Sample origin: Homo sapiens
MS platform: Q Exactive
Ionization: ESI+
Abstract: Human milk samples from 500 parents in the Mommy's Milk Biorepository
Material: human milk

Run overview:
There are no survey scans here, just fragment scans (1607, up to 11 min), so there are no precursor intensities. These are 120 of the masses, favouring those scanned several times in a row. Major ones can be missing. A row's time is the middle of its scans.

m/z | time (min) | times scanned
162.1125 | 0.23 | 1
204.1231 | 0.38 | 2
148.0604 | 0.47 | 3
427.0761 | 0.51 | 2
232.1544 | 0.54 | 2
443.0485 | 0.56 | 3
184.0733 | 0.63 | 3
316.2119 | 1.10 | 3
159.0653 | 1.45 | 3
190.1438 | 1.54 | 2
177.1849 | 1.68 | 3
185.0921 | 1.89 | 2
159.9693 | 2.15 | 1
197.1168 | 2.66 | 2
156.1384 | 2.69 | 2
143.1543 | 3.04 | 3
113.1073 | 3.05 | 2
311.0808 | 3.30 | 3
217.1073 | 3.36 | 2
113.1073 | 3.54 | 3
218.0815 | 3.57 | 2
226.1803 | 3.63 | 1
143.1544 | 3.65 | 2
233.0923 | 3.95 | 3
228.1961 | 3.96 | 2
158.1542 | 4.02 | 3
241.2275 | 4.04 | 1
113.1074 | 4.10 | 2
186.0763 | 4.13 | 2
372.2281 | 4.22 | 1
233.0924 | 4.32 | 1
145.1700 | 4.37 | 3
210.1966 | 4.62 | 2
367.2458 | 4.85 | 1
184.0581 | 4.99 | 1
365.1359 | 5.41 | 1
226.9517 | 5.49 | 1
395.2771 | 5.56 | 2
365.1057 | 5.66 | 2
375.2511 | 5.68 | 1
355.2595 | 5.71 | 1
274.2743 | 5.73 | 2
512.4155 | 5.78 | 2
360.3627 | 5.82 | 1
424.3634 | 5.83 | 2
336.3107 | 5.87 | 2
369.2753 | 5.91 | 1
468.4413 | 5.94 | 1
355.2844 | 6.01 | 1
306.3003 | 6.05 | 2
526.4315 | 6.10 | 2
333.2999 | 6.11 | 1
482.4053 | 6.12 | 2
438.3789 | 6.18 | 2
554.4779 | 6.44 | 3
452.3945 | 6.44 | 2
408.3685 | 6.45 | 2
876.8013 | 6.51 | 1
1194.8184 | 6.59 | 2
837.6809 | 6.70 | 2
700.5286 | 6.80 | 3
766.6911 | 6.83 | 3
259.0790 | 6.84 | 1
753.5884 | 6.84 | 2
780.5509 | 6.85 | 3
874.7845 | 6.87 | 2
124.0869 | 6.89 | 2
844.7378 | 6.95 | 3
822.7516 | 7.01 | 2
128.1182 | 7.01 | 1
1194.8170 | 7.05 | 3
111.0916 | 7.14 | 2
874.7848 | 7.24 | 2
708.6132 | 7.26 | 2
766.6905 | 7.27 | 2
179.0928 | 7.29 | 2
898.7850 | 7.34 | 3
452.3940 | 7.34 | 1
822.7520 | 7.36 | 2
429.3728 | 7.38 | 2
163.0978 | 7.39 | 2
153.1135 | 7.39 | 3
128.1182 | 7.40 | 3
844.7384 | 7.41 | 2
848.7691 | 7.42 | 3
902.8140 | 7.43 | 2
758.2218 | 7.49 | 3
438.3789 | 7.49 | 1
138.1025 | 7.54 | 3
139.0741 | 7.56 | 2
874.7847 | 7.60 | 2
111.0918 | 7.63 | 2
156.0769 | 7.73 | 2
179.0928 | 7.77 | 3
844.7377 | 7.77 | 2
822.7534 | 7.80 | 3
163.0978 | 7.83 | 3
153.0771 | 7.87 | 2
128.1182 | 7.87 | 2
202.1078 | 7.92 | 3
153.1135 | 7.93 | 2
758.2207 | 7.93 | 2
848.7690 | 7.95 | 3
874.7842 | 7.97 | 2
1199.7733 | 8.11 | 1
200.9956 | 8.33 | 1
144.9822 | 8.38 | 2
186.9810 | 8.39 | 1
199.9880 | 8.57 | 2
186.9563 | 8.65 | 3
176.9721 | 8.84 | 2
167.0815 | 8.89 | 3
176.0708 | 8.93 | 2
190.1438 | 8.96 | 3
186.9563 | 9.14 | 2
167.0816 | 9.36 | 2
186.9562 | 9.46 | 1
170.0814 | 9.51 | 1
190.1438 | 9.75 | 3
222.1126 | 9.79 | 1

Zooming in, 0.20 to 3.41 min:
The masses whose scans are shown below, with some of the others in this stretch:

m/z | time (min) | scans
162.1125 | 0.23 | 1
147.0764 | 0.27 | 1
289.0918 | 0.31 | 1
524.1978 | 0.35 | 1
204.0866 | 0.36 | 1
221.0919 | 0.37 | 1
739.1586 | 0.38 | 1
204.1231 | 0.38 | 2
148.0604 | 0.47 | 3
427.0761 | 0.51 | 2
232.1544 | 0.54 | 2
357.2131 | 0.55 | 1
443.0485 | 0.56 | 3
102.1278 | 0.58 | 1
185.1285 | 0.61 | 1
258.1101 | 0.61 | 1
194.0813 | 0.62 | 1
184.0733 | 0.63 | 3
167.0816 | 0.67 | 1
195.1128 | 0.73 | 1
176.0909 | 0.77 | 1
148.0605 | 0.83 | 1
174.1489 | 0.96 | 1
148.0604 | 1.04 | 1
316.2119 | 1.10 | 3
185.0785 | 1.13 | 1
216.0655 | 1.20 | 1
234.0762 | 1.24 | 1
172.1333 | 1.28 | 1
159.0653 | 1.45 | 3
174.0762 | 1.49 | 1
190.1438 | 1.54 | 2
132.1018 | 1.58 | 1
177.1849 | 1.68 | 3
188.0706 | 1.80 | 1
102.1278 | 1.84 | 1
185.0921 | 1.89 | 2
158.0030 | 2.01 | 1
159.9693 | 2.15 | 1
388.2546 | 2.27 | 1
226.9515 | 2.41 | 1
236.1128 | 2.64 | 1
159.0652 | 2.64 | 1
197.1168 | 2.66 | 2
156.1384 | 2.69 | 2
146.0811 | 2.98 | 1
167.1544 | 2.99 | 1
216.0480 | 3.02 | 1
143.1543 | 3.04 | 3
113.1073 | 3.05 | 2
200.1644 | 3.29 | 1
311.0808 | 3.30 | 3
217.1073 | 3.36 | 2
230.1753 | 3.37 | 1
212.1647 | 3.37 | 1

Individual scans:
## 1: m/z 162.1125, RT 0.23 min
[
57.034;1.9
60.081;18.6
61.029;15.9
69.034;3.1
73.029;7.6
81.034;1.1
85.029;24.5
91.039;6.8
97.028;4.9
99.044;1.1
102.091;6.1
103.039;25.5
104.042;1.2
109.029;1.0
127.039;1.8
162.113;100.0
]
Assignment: The ion is C7H16NO3+.
Peak formulas, by exact mass: 57.034 = C3H5O+ (C4H11NO2 lost); 60.081 = C3H10N+ (C4H6O3 lost); 61.029 = C2H5O2+ (C5H11NO lost); 69.034 = C4H5O+; 73.029 = C3H5O2+ (C4H11NO lost); 81.034 = C5H5O+; 85.029 = C4H5O2+; 91.039 = C3H7O3+ (C4H9N lost); 99.044 = C5H7O2+; 102.091 = C5H12NO+ (C2H4O2 lost); 103.039 = C4H7O3+ (C3H9N lost); 162.113 = C7H16NO3+ (precursor)

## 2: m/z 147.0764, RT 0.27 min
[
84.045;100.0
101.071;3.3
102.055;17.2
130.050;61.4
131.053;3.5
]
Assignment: Level 2: Glutamine | C5H10N2O3 | [M+H]+ | N=C(O)CCC(N)C(=O)O No standard was run, so an isomer is possible.
Peak formulas, by exact mass: 84.045 = C4H6NO+ (CH5NO2 lost); 101.071 = C4H9N2O+ (CH2O2 lost); 102.055 = C4H8NO2+ (CH3NO lost); 130.050 = C5H8NO3+ (NH3 lost)

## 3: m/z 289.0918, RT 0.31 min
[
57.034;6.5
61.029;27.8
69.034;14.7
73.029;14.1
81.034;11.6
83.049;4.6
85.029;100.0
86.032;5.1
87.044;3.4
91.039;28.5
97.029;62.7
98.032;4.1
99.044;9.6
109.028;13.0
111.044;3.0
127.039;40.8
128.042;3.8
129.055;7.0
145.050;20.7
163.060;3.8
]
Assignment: The ion is C12H17O8+.
Peak formulas, by exact mass: 57.034 = C3H5O+; 61.029 = C2H5O2+; 69.034 = C4H5O+; 73.029 = C3H5O2+; 81.034 = C5H5O+; 83.049 = C5H7O+; 85.029 = C4H5O2+; 91.039 = C3H7O3+ (C9H10O5 lost); 97.029 = C5H5O2+ (C7H12O6 lost); 99.044 = C5H7O2+ (C7H10O6 lost); 109.028 = C6H5O2+ (C6H12O6 lost); 127.039 = C6H7O3+ (C6H10O5 lost); 129.055 = C6H9O3+ (C6H8O5 lost); 145.050 = C6H9O4+ (C6H8O4 lost)

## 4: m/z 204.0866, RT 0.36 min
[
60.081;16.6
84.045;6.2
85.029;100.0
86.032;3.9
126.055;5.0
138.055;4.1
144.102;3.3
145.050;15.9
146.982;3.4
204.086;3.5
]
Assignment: The ion is C8H14NO5+.
Peak formulas, by exact mass: 60.081 = C3H10N+ (C5H4O5 lost); 84.045 = C4H6NO+ (C4H8O4 lost); 85.029 = C4H5O2+ (C4H9NO3 lost); 126.055 = C6H8NO2+ (C2H6O3 lost); 138.055 = C7H8NO2+; 145.050 = C6H9O4+ (C2H5NO lost); 204.086 = C8H14NO5+ (precursor)

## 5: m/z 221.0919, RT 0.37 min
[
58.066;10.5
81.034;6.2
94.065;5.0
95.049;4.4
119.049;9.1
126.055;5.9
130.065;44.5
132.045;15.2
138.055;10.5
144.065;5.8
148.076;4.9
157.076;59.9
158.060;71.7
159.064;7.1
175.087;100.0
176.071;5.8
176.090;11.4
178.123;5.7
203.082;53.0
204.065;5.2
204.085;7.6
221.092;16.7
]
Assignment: Tentatively Oxindolylalanine, NC(CC1C(=O)Nc2ccccc21)C(=O)O (C11H12N2O3, [M+H]+).
Candidates for C11H12N2O3 [M+H]+, with the chance of each: Oxindolylalanine, NC(CC1C(=O)Nc2ccccc21)C(=O)O (0.60); O=C(O)C1CC2c3ccccc3NOC2N1 (0.04); 2-(3-amino-2-oxo-3,4-dihydro-1H-quinolin-4-yl)acetic acid, NC1C(=O)Nc2ccccc2C1CC(=O)O (0.04); O=C(O)C1CC2(O)c3ccccc3NC2N1 (0.03); not listed (0.29)
Peak formulas, by exact mass: 58.066 = C3H8N+ (C8H5NO3 lost); 81.034 = C5H5O+ (C6H8N2O2 lost); 94.065 = C6H8N+ (C5H5NO3 lost); 95.049 = C6H7O+ (C5H6N2O2 lost); 119.049 = C8H7O+ (C3H6N2O2 lost); 126.055 = C6H8NO2+ (C5H5NO lost); 130.065 = C9H8N+ (C2H5NO3 lost); 132.045 = C8H6NO+ (C3H7NO2 lost); 138.055 = C7H8NO2+ (C4H5NO lost); 144.065 = C6H10NO3+ (C5H3N lost); 148.076 = C9H10NO+ (C2H3NO2 lost); 157.076 = C10H9N2+ (CH2O2 + H2O lost); 158.060 = C10H8NO+ (CH5NO2 lost); 175.087 = C10H11N2O+ (CH2O2 lost); 176.071 = C10H10NO2+ (CH3NO lost); 203.082 = C11H11N2O2+ (H2O lost); 204.065 = C11H10NO3+ (NH3 lost); 221.092 = C11H13N2O3+ (precursor)

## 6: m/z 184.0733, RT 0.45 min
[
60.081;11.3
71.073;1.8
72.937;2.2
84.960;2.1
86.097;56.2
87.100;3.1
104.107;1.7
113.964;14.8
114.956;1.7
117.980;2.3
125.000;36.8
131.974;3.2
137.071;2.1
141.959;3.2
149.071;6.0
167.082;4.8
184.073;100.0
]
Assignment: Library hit: Phosphocholine; C5H14NO4P; [M+H]+; O(CC[N+](C)(C)C)P(=O)([O-])O.
Peak formulas, by exact mass: 60.081 = C3H10N+ protonated trimethylamine; 86.097 = C5H12N+ (H3PO4 lost); 125.000 = C2H6O4P+ (C3H9N lost); 184.073 = C5H15NO4P+ (precursor)

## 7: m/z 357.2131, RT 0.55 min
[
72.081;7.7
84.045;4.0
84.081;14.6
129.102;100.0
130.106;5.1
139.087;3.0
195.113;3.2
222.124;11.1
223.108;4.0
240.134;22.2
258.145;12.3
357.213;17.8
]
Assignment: The ion is C16H29N4O5+.
Candidates, with the chance of each: Glu-Lys-Val, CC(C)C(NC(=O)C(CCCCN)NC(=O)C(N)CCC(=O)O)C(=O)O as [M+H-H2O]+ (0.17); CC(C)C(NC(=O)C(CCCCN)NC(=O)C1CCC(=O)N1)C(=O)O as [M+H]+ (in silico) (0.11); not listed (0.72)
Peak formulas, by exact mass: 72.081 = C4H10N+; 84.045 = C4H6NO+; 84.081 = C5H10N+; 129.102 = C6H13N2O+; 222.124 = C11H16N3O2+ (C5H13NO3 lost); 223.108 = C11H15N2O3+ (C5H14N2O2 lost); 240.134 = C11H18N3O3+ (C5H11NO2 lost); 258.145 = C11H20N3O4+ (C5H9NO lost); 357.213 = C16H29N4O5+ (precursor)

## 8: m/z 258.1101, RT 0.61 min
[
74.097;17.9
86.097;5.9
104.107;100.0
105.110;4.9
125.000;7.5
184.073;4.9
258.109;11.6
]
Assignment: Neutral formula C8H20NO6P ([M+H]+); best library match Glycero-3-phosphocholine, SMILES C[N+](C)(C)CCOP(=O)([O-])OCC(O)CO. Regioisomers cannot be ruled out by MS2. Class: Glycerophospholipids.
Peak formulas, by exact mass: 86.097 = C5H12N+ (C3H9O6P lost); 104.107 = C5H14NO+ (C3H7O5P lost); 125.000 = C2H6O4P+ (C6H15NO2 lost); 184.073 = C5H15NO4P+ (C3H6O2 lost); 258.109 = C8H21NO6P+ (precursor)

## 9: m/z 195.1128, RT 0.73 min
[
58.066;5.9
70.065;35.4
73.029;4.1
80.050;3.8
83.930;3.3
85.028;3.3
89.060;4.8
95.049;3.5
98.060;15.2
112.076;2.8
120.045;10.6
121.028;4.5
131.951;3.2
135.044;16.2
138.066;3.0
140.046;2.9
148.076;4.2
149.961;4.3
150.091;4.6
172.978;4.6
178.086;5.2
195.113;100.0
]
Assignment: The ion is C10H15N2O2+.
Peak formulas, by exact mass: 58.066 = C3H8N+ (C7H7NO2 lost); 70.065 = C4H8N+ (C6H7NO2 lost); 73.029 = C3H5O2+ (C7H10N2 lost); 80.050 = C5H6N+ (C5H9NO2 lost); 85.028 = C4H5O2+ (C6H10N2 lost); 95.049 = C6H7O+ (C4H8N2O lost); 98.060 = C5H8NO+ (C5H7NO lost); 112.076 = C6H10NO+ (C4H5NO lost); 120.045 = C7H6NO+ (C3H9NO lost); 121.028 = C7H5O2+ (C3H10N2 lost); 135.044 = C8H7O2+ (C2H8N2 lost); 148.076 = C9H10NO+ (CH5NO lost); 150.091 = C9H12NO+ (CH3NO lost); 178.086 = C10H12NO2+ (NH3 lost); 195.113 = C10H15N2O2+ (precursor)

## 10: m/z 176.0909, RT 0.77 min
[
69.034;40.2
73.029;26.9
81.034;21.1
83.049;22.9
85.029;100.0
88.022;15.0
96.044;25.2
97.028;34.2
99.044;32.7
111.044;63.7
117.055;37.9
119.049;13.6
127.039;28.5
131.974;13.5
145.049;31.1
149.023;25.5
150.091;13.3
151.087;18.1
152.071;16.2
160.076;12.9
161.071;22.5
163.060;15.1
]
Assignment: Mass differences fit CH5N to 145.049, C3H9NO2 to 85.029. Small ions: 145.049 C6H9O4+, 117.055 C5H9O3+, 99.044 C5H7O2+, 85.029 C4H5O2+, 83.049 C5H7O+, 73.029 C3H5O2+, 69.034 C4H5O+. No formula scored well. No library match.

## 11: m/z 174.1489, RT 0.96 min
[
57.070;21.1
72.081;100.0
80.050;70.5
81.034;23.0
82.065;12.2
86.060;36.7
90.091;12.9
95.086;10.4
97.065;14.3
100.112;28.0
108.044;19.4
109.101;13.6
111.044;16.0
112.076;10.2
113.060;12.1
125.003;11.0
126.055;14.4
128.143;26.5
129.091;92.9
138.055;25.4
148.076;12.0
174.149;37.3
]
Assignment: Ion C9H20NO2+, likely [M+H]+ of C9H19NO2; structure open.
Peak formulas, by exact mass: 57.070 = C4H9+ (C5H11NO2 lost); 72.081 = C4H10N+ (C5H10O2 lost); 80.050 = C5H6N+; 81.034 = C5H5O+; 82.065 = C5H8N+; 86.060 = C4H8NO+ (C5H12O lost); 90.091 = C4H12NO+ (C5H8O lost); 95.086 = C7H11+; 97.065 = C6H9O+; 100.112 = C6H14N+ (C3H6O2 lost); 109.101 = C8H13+; 112.076 = C6H10NO+; 128.143 = C8H18N+ (CH2O2 lost); 129.091 = C7H13O2+ (C2H7N lost); 174.149 = C9H20NO2+ (precursor)

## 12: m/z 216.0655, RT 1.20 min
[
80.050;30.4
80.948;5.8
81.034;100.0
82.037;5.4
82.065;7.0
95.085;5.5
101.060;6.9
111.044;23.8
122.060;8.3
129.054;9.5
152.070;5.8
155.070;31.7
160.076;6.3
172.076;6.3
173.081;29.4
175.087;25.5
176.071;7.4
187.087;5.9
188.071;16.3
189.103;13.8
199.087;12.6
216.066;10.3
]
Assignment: The ion is C12H10NO3+. Another ion of the same compound would help confirm this.
Peak formulas, by exact mass: 80.050 = C5H6N+ (C7H4O3 lost); 81.034 = C5H5O+ (C7H5NO2 lost); 111.044 = C6H7O2+ (C6H3NO lost); 160.076 = C10H10NO+ (C2O2 lost); 172.076 = C11H10NO+ (CO2 lost); 188.071 = C11H10NO2+ (CO lost); 216.066 = C12H10NO3+ (precursor)

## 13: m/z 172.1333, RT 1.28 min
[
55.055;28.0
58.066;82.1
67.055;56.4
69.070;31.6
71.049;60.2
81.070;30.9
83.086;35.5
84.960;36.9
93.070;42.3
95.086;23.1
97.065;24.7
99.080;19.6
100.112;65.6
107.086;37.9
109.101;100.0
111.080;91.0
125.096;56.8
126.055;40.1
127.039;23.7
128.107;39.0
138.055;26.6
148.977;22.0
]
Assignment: The ion is C9H18NO2+.
Peak formulas, by exact mass: 55.055 = C4H7+ (C5H11NO2 lost); 67.055 = C5H7+ (C4H11NO2 lost); 69.070 = C5H9+ (C4H9NO2 lost); 71.049 = C4H7O+ (C5H11NO lost); 81.070 = C6H9+ (C3H9NO2 lost); 83.086 = C6H11+ (C3H7NO2 lost); 93.070 = C7H9+; 95.086 = C7H11+ (C2H7NO2 lost); 97.065 = C6H9O+ (C3H9NO lost); 99.080 = C6H11O+ (C3H7NO lost); 107.086 = C8H11+; 109.101 = C8H13+ (CH5NO2 lost); 111.080 = C7H11O+ (C2H7NO lost); 125.096 = C8H13O+ (CH5NO lost)

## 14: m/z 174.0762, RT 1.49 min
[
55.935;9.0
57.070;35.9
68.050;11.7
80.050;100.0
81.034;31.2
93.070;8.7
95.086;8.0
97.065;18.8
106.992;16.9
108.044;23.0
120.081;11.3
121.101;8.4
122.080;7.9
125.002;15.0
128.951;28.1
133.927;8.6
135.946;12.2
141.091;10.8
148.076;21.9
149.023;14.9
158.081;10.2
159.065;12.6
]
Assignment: Ion C7H12NO4+, likely [M+H]+ of C7H11NO4; structure open.
Peak formulas, by exact mass: 57.070 = C4H9+ (C3H3NO4 lost); 68.050 = C4H6N+ (C3H6O4 lost); 80.050 = C5H6N+ (C2H6O4 lost); 81.034 = C5H5O+ (C2H7NO3 lost); 97.065 = C6H9O+ (CH3NO3 lost); 108.044 = C6H6NO+

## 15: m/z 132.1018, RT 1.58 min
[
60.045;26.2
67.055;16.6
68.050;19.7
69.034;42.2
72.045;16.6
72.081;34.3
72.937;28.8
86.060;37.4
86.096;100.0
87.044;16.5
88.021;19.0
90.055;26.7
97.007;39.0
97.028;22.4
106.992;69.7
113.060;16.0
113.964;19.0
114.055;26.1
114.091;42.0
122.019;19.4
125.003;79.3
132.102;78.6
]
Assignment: Ion C6H14NO2+, likely [M+H]+ of C6H13NO2; structure open.
Peak formulas, by exact mass: 60.045 = C2H6NO+ (C4H8O lost); 67.055 = C5H7+; 68.050 = C4H6N+; 69.034 = C4H5O+; 72.045 = C3H6NO+ (C3H8O lost); 72.081 = C4H10N+ (C2H4O2 lost); 86.060 = C4H8NO+ (C2H6O lost); 86.096 = C5H12N+ (CH2O2 lost); 87.044 = C4H7O2+ (C2H7N lost); 90.055 = C3H8NO2+ (C3H6 lost); 114.091 = C6H12NO+ (H2O lost); 132.102 = C6H14NO2+ (precursor)

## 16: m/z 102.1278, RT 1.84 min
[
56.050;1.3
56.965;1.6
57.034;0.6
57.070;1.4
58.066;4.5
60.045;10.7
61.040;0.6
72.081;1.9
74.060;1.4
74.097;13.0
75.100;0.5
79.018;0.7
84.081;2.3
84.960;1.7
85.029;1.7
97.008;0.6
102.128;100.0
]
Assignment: Ion C6H16N+, likely [M+H]+ of C6H15N; structure open.
Candidates for C6H15N [M+H]+, with the chance of each: Triethylamine, CCN(CC)CC (0.47); not listed (0.53)
Peak formulas, by exact mass: 57.070 = C4H9+ (C2H7N lost); 58.066 = C3H8N+ (C3H8 lost); 72.081 = C4H10N+ (C2H6 lost); 74.097 = C4H12N+ (C2H4 lost); 102.128 = C6H16N+ (precursor)

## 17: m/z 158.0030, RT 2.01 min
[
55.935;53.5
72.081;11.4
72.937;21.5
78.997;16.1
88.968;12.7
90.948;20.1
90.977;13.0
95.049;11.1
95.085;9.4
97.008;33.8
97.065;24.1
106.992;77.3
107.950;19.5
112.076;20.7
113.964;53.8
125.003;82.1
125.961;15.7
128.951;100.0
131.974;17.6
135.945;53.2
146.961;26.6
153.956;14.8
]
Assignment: Probably not a sample metabolite as such: iron adduct ion, FeC5H10O2+.

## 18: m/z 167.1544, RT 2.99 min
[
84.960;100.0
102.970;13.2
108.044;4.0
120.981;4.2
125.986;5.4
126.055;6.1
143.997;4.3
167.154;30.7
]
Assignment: Tentative composition C10H19N2+. The call may need more than this one scan. Much of the strong signal is not assigned to this ion.

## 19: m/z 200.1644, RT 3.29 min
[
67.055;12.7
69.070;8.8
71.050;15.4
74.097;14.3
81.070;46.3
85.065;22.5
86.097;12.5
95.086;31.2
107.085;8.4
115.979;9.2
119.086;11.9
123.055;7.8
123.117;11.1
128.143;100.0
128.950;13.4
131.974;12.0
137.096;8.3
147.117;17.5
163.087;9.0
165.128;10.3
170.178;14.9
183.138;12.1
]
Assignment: The ion is C11H22NO2+.
Peak formulas, by exact mass: 67.055 = C5H7+ (C6H15NO2 lost); 69.070 = C5H9+ (C6H13NO2 lost); 71.050 = C4H7O+ (C7H15NO lost); 81.070 = C6H9+ (C5H13NO2 lost); 85.065 = C5H9O+ (C6H13NO lost); 95.086 = C7H11+ (C4H11NO2 lost); 107.085 = C8H11+; 119.086 = C9H11+; 123.117 = C9H15+ (C2H7NO2 lost); 137.096 = C9H13O+; 147.117 = C11H15+ (2 H2O + NH3 lost); 165.128 = C11H17O+ (H2O + NH3 lost); 183.138 = C11H19O2+ (NH3 lost)

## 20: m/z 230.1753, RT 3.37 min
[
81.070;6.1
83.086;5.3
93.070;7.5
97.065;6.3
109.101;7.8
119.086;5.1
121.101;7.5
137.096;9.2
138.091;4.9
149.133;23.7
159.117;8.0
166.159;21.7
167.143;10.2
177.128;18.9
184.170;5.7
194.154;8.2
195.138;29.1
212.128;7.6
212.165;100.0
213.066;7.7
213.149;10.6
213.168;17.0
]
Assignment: Ion C12H24NO3+, likely [M+H]+ of C12H23NO3; structure open. Class: Fatty Acyls.
Candidates for C12H23NO3 [M+H]+, with the chance of each: 12-amino-12-oxododecanoic acid, NC(=O)CCCCCCCCCCC(=O)O (in silico) (0.21); not listed (0.79)
Peak formulas, by exact mass: 81.070 = C6H9+ (C6H15NO3 lost); 83.086 = C6H11+ (C6H13NO3 lost); 93.070 = C7H9+; 97.065 = C6H9O+ (C6H15NO2 lost); 109.101 = C8H13+ (C4H11NO3 lost); 119.086 = C9H11+; 121.101 = C9H13+; 137.096 = C9H13O+; 149.133 = C11H17+; 159.117 = C12H15+; 166.159 = C11H20N+ (CH2O2 + H2O lost); 167.143 = C11H19O+ (CH5NO2 lost); 177.128 = C12H17O+ (2 H2O + NH3 lost); 184.170 = C11H22NO+ (CH2O2 lost); 194.154 = C12H20NO+ (2 H2O lost); 195.138 = C12H19O2+ (H2O + NH3 lost); 212.165 = C12H22NO2+ (H2O lost); 213.149 = C12H21O3+ (NH3 lost)

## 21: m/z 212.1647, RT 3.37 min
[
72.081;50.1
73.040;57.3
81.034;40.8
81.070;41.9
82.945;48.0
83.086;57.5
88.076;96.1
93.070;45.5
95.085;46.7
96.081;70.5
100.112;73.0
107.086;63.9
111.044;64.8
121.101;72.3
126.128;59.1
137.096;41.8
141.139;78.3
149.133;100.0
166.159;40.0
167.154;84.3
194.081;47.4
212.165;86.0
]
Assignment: The ion is C12H22NO2+.
Peak formulas, by exact mass: 72.081 = C4H10N+ (C8H12O2 lost); 81.034 = C5H5O+ (C7H17NO lost); 81.070 = C6H9+ (C6H13NO2 lost); 83.086 = C6H11+ (C6H11NO2 lost); 88.076 = C4H10NO+ (C8H12O lost); 93.070 = C7H9+ (C5H13NO2 lost); 95.085 = C7H11+ (C5H11NO2 lost); 96.081 = C6H10N+ (C6H12O2 lost); 100.112 = C6H14N+ (C6H8O2 lost); 107.086 = C8H11+ (C4H11NO2 lost); 111.044 = C6H7O2+ (C6H15N lost); 121.101 = C9H13+ (C3H9NO2 lost); 126.128 = C8H16N+ (C4H6O2 lost); 137.096 = C9H13O+ (C3H9NO lost); 149.133 = C11H17+ (CH5NO2 lost); 166.159 = C11H20N+ (CH2O2 lost); 212.165 = C12H22NO2+ (precursor)

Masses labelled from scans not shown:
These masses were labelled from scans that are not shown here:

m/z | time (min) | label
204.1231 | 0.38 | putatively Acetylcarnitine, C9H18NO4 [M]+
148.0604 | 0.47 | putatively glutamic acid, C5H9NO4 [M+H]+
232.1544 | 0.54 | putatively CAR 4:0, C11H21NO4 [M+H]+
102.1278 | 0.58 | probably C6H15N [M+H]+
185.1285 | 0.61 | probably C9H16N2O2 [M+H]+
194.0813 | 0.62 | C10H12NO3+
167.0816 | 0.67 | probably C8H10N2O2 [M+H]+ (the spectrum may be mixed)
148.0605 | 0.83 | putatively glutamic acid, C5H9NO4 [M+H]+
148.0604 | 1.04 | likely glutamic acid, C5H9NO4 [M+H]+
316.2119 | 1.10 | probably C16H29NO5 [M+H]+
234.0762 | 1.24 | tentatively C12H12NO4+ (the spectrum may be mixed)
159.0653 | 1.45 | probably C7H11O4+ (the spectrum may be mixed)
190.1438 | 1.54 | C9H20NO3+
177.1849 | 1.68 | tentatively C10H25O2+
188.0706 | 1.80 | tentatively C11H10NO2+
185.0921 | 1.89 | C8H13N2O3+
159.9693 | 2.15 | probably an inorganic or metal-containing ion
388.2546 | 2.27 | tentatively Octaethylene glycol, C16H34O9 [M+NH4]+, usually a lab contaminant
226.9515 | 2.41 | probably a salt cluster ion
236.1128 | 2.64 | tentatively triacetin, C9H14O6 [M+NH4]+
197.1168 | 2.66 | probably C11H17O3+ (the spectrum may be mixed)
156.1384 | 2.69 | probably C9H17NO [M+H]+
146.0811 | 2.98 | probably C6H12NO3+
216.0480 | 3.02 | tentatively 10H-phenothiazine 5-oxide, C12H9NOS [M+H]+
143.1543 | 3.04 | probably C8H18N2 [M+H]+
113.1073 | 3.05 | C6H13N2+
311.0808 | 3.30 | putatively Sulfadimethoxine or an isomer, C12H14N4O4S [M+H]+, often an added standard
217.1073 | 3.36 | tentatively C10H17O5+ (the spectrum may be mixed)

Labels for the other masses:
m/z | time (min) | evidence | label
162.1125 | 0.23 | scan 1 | C7H16NO3+
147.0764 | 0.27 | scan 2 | putatively Glutamine, C5H10N2O3 [M+H]+
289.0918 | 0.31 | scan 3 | C12H17O8+
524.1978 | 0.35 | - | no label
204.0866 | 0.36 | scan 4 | C8H14NO5+
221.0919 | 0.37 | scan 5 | tentatively Oxindolylalanine, C11H12N2O3 [M+H]+
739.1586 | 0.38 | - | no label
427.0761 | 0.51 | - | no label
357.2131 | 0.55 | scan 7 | C16H29N4O5+
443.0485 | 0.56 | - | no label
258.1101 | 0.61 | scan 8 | putatively Glycero-3-phosphocholine, C8H20NO6P [M+H]+
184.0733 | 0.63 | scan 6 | putatively Phosphocholine, C5H14NO4P [M+H]+
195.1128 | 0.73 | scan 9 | C10H15N2O2+
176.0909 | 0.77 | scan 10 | no label
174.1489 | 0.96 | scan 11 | probably C9H19NO2 [M+H]+
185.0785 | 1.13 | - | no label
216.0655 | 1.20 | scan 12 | probably C12H10NO3+
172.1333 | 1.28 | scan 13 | C9H18NO2+
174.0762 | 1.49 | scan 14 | probably C7H11NO4 [M+H]+
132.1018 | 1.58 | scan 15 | probably C6H13NO2 [M+H]+
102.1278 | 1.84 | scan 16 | probably C6H15N [M+H]+
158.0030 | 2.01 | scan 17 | probably an iron adduct ion
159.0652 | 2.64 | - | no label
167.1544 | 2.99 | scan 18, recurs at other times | tentatively C10H19N2+ (the spectrum may be mixed) (perhaps background, or a peak's tail)
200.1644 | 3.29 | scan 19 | C11H22NO2+
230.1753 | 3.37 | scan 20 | probably C12H23NO3 [M+H]+
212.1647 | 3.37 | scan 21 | C12H22NO2+